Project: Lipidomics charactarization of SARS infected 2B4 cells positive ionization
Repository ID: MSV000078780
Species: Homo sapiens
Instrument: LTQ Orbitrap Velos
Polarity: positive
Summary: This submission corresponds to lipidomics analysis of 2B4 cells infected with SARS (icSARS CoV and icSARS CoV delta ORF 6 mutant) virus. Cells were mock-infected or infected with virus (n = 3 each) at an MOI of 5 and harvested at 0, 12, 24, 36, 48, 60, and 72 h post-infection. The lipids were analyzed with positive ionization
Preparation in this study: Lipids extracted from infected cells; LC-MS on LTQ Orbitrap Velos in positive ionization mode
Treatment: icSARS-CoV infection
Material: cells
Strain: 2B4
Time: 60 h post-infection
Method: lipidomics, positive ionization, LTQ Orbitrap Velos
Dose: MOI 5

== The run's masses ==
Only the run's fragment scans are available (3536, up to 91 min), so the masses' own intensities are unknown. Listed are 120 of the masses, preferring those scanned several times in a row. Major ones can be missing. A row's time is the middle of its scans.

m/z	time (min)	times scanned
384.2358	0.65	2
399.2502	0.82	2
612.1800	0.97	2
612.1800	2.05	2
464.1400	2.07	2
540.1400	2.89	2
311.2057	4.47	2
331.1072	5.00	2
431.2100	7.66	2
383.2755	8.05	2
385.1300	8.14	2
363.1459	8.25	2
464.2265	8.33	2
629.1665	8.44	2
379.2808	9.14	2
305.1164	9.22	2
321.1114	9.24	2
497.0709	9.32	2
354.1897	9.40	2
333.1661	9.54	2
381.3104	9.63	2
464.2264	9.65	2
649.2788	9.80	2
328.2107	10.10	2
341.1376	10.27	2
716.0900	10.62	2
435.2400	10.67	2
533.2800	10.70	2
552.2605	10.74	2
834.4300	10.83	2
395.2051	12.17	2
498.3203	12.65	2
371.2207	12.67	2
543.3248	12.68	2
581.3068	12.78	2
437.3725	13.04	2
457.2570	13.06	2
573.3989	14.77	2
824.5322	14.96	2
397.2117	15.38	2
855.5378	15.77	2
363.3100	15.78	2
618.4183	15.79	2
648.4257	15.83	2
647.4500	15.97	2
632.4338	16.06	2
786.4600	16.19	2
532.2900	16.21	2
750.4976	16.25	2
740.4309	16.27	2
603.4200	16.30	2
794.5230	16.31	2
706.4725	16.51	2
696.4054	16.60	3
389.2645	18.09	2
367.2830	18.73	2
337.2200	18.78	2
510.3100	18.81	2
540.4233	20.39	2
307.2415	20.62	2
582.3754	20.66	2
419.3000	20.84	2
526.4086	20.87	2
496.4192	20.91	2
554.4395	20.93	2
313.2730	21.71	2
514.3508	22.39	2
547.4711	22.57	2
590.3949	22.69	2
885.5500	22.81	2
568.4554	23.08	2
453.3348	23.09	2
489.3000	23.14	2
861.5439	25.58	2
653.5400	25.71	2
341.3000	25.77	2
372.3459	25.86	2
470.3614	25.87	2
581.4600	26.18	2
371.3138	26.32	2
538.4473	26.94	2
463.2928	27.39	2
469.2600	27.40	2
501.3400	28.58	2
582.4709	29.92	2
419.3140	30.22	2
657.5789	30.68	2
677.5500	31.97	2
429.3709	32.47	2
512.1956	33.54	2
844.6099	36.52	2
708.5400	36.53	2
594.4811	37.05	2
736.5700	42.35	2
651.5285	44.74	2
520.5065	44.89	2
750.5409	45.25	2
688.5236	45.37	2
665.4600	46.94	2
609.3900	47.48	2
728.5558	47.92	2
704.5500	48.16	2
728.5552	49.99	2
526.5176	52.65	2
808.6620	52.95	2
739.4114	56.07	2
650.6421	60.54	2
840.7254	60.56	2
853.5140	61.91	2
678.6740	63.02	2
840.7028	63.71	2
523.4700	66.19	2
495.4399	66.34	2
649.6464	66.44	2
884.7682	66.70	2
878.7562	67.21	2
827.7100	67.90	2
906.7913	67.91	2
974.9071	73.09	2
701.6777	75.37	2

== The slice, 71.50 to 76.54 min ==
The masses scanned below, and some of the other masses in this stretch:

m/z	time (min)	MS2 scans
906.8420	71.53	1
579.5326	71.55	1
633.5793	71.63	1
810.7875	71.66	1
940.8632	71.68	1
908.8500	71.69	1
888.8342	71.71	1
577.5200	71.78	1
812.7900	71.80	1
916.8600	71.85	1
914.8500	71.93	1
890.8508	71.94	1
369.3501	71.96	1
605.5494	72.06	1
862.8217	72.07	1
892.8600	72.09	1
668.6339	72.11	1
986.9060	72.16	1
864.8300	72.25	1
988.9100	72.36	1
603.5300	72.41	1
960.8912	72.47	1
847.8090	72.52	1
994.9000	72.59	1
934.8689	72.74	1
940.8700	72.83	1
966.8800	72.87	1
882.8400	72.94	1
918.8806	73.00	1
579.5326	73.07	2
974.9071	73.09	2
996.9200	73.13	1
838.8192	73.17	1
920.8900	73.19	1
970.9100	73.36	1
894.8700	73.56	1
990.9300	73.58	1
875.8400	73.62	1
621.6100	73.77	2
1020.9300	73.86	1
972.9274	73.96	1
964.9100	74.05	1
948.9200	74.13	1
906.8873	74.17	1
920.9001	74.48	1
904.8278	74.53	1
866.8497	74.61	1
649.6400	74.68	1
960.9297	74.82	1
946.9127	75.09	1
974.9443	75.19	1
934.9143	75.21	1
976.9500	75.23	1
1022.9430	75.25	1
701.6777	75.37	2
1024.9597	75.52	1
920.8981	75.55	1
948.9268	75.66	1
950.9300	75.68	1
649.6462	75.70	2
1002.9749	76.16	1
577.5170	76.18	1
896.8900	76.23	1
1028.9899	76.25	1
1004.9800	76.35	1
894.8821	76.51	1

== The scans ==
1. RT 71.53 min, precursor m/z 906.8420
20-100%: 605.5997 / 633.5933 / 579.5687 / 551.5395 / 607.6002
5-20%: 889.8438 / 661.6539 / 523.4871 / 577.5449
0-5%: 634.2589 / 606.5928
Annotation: Best ion formula, uncertain: C57H112NO6+. This scan alone may not settle the call.

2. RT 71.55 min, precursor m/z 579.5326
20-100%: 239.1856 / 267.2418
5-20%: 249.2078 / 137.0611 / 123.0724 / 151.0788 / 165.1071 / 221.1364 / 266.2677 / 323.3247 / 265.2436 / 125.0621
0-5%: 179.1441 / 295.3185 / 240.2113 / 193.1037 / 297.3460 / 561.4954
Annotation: Ion formula C37H71O4+; adduct and structure open. This scan alone may not settle the call.

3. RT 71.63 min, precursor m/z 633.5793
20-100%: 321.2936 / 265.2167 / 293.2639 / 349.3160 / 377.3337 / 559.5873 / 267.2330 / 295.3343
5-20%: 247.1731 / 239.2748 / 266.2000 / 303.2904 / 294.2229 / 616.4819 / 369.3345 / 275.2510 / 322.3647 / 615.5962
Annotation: Best ion formula, uncertain: C41H77O4+.

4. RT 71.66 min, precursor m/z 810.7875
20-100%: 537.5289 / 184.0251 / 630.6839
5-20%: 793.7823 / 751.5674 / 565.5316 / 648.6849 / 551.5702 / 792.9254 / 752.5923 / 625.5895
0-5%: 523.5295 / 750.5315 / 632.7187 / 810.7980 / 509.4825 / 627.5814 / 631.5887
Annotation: Best ion formula, uncertain: C51H104NO5+.

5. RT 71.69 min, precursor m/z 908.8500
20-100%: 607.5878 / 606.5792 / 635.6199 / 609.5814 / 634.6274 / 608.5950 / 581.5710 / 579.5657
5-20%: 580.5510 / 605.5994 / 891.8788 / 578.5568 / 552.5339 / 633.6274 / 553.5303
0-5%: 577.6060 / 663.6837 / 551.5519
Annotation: Best ion formula, uncertain: C57H112NO6+. What was isolated is the M+2 isotope of that ion. Estimated probability 0.67.

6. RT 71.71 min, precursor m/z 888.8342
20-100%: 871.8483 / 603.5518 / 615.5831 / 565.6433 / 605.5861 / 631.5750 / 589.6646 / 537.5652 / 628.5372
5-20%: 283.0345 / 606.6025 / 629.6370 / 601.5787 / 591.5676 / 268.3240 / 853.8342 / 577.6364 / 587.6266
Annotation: Best ion formula, uncertain: C57H110NO5+. Much of the strong signal is not assigned to this ion.

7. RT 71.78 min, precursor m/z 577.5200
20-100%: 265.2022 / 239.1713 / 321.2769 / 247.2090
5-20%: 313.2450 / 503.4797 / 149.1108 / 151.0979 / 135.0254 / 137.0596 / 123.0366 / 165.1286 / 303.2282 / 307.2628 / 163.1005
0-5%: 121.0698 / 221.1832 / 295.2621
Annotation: Best ion formula, uncertain: C37H69O4+. This scan alone may not settle the call.

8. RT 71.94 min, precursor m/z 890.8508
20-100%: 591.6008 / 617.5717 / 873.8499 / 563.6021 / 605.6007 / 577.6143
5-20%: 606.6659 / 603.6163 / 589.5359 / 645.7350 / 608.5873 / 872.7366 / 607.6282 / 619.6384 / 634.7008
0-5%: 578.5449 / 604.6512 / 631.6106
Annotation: Best ion formula, uncertain: C57H112NO5+.

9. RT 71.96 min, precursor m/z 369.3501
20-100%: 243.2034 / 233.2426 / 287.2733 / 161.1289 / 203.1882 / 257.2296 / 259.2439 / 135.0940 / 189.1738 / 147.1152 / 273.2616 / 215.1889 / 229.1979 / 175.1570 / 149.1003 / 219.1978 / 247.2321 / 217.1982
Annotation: Ion formula C27H45+; adduct and structure open. This scan alone may not settle the call. Much of the strong signal is not assigned to this ion.

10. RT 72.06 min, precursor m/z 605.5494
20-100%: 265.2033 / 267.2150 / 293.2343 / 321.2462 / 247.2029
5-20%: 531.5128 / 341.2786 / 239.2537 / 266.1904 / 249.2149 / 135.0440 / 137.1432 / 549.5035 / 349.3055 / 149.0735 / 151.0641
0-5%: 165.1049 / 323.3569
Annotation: Ion formula C39H73O4+; adduct and structure open. This scan alone may not settle the call.

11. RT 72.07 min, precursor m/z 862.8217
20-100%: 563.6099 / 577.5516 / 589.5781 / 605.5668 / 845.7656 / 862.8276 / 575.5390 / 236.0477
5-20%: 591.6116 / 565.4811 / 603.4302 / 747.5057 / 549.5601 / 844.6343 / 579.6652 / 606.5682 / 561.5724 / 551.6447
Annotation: Best ion formula, uncertain: C55H108NO5+. Estimated probability 0.79. Class: Glycerolipids. This scan alone may not settle the call.
Peaks: 862.8276 precursor | 577.5516 C38H73O3+ | 575.5390 C38H71O3+ | 565.4811 C35H65O5+ | 563.6099 C39H79O+ | 549.5601 C37H73O2+

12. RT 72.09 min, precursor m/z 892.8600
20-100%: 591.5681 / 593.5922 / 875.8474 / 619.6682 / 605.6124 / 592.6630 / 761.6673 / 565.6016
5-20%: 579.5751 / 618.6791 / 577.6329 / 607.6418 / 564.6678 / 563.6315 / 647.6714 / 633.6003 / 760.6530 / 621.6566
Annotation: Best ion formula, uncertain: C57H112NO5+. What was isolated is the M+2 isotope of that ion.

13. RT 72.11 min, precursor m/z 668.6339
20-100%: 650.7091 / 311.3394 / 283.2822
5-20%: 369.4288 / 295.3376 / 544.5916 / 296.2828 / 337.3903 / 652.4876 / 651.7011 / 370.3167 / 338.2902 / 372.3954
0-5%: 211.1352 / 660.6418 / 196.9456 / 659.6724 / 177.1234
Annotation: Best ion formula, uncertain: C45H82NO2+. This scan alone may not settle the call. Much of the strong signal is not assigned to this ion.

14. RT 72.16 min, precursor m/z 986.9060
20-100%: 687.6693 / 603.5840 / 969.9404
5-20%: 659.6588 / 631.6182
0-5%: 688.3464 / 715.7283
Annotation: Ion formula C63H120NO6+; adduct and structure open. This scan alone may not settle the call.

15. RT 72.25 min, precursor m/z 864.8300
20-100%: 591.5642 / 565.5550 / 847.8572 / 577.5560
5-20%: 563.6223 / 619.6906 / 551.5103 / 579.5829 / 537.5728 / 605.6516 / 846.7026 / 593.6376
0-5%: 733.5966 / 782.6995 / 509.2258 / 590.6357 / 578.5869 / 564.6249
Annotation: Ion formula C55H110NO5+; adduct and structure open. This scan alone may not settle the call.

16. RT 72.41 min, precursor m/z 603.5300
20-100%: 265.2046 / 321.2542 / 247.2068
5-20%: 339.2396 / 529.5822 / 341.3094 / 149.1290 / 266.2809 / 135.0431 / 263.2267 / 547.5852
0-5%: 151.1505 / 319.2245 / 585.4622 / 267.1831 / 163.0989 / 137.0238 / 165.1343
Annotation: Best ion formula, uncertain: C39H71O4+. This scan alone may not settle the call. Much of the strong signal is not assigned to this ion.

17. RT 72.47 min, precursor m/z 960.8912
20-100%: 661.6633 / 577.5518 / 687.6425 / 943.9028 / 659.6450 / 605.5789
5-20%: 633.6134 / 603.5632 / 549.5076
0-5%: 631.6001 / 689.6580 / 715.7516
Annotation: Ion formula C61H118NO6+; adduct and structure open.

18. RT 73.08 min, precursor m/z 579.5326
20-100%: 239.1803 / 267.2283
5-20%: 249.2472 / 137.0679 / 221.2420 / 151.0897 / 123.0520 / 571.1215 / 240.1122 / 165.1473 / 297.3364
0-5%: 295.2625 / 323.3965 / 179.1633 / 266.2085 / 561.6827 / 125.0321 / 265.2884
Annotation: Ion formula C37H71O4+; adduct and structure open. This scan alone may not settle the call.

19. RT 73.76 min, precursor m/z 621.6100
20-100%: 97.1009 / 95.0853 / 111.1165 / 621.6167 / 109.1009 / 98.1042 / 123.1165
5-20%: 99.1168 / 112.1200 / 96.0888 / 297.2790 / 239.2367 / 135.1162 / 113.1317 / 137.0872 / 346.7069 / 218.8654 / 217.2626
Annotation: Small ions: 135.1162 C10H15+, 123.1165 C9H15+, 113.1317 C8H17+, 111.1165 C8H15+, 109.1009 C8H13+, 99.1168 C7H15+, 97.1009 C7H13+, 95.0853 C7H11+.

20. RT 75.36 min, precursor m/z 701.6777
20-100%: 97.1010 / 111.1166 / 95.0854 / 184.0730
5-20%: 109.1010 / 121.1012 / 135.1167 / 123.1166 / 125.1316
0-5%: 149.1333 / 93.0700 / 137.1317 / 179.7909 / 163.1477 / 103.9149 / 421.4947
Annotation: Ranked ion formulas (unconfirmed): C47H89O3+ 0.78. If right, neutral C47H88O3, [M+H]+. If C47H89O3+: assigned ions: 135.1167 C10H15+, 125.1316 C9H17+, 123.1166 C9H15+, 121.1012 C9H13+, 111.1166 C8H15+, 109.1010 C8H13+, 97.1010 C7H13+, 95.0854 C7H11+.

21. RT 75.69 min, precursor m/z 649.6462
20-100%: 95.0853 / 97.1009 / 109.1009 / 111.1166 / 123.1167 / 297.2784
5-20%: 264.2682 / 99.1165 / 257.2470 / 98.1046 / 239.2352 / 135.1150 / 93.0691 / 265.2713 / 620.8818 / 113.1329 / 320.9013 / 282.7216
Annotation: Ranked ion formulas (unconfirmed): C43H85O3+ 0.78. If right, neutral C43H84O3, [M+H]+. If C43H85O3+: assigned product ions: 297.2784 C19H37O2+, 257.2470 C16H33O2+, 239.2352 C16H31O+, 123.1167 C9H15+, 113.1329 C8H17+, 111.1166 C8H15+, 109.1009 C8H13+, 99.1165 C7H15+, 97.1009 C7H13+, 95.0853 C7H11+, 93.0691 C7H9+.

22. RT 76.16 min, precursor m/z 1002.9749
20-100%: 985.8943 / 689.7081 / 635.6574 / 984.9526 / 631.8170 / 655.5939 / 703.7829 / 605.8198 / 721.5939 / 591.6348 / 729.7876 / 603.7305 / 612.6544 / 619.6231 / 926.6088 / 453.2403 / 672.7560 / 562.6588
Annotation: Best ion formula, uncertain: C65H128NO5+.

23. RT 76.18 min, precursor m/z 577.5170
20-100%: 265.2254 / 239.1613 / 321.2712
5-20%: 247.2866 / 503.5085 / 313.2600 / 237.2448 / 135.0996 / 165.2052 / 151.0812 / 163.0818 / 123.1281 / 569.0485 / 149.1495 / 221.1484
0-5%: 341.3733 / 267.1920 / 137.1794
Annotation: Best ion formula, uncertain: C37H69O4+. This scan alone may not settle the call.

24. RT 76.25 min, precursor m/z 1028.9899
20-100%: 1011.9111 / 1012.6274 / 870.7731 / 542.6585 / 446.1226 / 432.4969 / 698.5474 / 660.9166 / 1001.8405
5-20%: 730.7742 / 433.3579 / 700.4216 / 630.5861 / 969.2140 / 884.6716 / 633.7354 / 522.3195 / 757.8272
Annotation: Best ion formula, uncertain: C67H130NO5+. This scan alone may not settle the call.

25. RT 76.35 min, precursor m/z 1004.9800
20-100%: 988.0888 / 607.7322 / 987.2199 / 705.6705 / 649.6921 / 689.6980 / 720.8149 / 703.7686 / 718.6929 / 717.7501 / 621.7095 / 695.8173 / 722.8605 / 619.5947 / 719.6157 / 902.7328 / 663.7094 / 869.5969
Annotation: Best ion formula, uncertain: C65H128NO5+. What was isolated is the M+2 isotope of that ion.

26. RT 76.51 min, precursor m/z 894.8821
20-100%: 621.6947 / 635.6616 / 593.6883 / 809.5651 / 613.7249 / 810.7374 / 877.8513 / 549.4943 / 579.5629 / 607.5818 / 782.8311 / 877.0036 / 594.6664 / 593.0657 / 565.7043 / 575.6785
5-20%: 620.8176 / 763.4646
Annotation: Best ion formula, uncertain: C57H116NO5+. This scan alone may not settle the call.

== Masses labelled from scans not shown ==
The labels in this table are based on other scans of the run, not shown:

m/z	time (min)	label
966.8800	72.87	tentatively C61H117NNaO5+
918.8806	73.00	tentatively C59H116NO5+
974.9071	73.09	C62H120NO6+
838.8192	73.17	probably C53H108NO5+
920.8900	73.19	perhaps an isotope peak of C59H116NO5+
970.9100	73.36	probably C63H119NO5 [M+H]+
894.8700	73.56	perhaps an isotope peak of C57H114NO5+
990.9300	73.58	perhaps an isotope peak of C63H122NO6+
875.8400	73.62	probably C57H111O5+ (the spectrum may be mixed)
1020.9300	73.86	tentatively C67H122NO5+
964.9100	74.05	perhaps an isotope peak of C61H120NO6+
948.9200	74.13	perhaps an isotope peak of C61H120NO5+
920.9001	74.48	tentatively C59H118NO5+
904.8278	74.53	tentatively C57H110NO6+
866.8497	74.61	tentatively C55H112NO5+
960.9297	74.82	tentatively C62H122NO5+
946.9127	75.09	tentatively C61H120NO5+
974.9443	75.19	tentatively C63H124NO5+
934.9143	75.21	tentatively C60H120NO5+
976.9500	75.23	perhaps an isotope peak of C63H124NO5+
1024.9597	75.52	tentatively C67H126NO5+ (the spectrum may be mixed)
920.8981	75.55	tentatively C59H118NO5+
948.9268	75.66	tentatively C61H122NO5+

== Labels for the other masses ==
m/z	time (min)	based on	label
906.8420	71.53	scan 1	tentatively C57H112NO6+
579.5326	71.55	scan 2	probably C37H71O4+
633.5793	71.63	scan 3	tentatively C41H77O4+
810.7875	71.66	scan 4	tentatively C51H104NO5+
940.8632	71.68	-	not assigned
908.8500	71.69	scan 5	perhaps an isotope peak of C57H112NO6+
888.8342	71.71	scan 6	tentatively C57H110NO5+ (the spectrum may be mixed)
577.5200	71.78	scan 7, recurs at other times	tentatively C37H69O4+ (perhaps background, or a peak's tail)
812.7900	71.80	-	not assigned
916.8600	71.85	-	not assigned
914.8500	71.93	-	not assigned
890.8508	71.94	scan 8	tentatively C57H112NO5+
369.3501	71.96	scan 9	probably C27H45+ (the spectrum may be mixed)
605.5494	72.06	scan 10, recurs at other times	probably C39H73O4+ (perhaps background, or a peak's tail)
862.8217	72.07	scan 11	tentatively C55H108NO5+
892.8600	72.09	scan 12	perhaps an isotope peak of C57H112NO5+
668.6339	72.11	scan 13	tentatively C45H82NO2+ (the spectrum may be mixed)
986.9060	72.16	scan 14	probably C63H120NO6+
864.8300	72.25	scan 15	probably C55H110NO5+
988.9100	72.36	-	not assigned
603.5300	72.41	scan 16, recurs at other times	tentatively C39H71O4+ (the spectrum may be mixed) (perhaps background, or a peak's tail)
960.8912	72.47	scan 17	probably C61H118NO6+
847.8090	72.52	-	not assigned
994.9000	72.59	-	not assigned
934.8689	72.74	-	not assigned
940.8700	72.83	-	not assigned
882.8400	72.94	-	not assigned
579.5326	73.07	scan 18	probably C37H71O4+
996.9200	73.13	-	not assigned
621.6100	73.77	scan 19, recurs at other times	not assigned (perhaps background, or a peak's tail)
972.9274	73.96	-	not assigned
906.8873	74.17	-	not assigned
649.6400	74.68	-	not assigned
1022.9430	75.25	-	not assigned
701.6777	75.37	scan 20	not assigned
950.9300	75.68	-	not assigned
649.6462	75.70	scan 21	not assigned
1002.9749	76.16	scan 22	tentatively C65H128NO5+
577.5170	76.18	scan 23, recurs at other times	tentatively C37H69O4+ (perhaps background, or a peak's tail)
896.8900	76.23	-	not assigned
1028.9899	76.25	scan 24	tentatively C67H130NO5+
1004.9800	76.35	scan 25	perhaps an isotope peak of C65H128NO5+
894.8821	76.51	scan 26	tentatively C57H116NO5+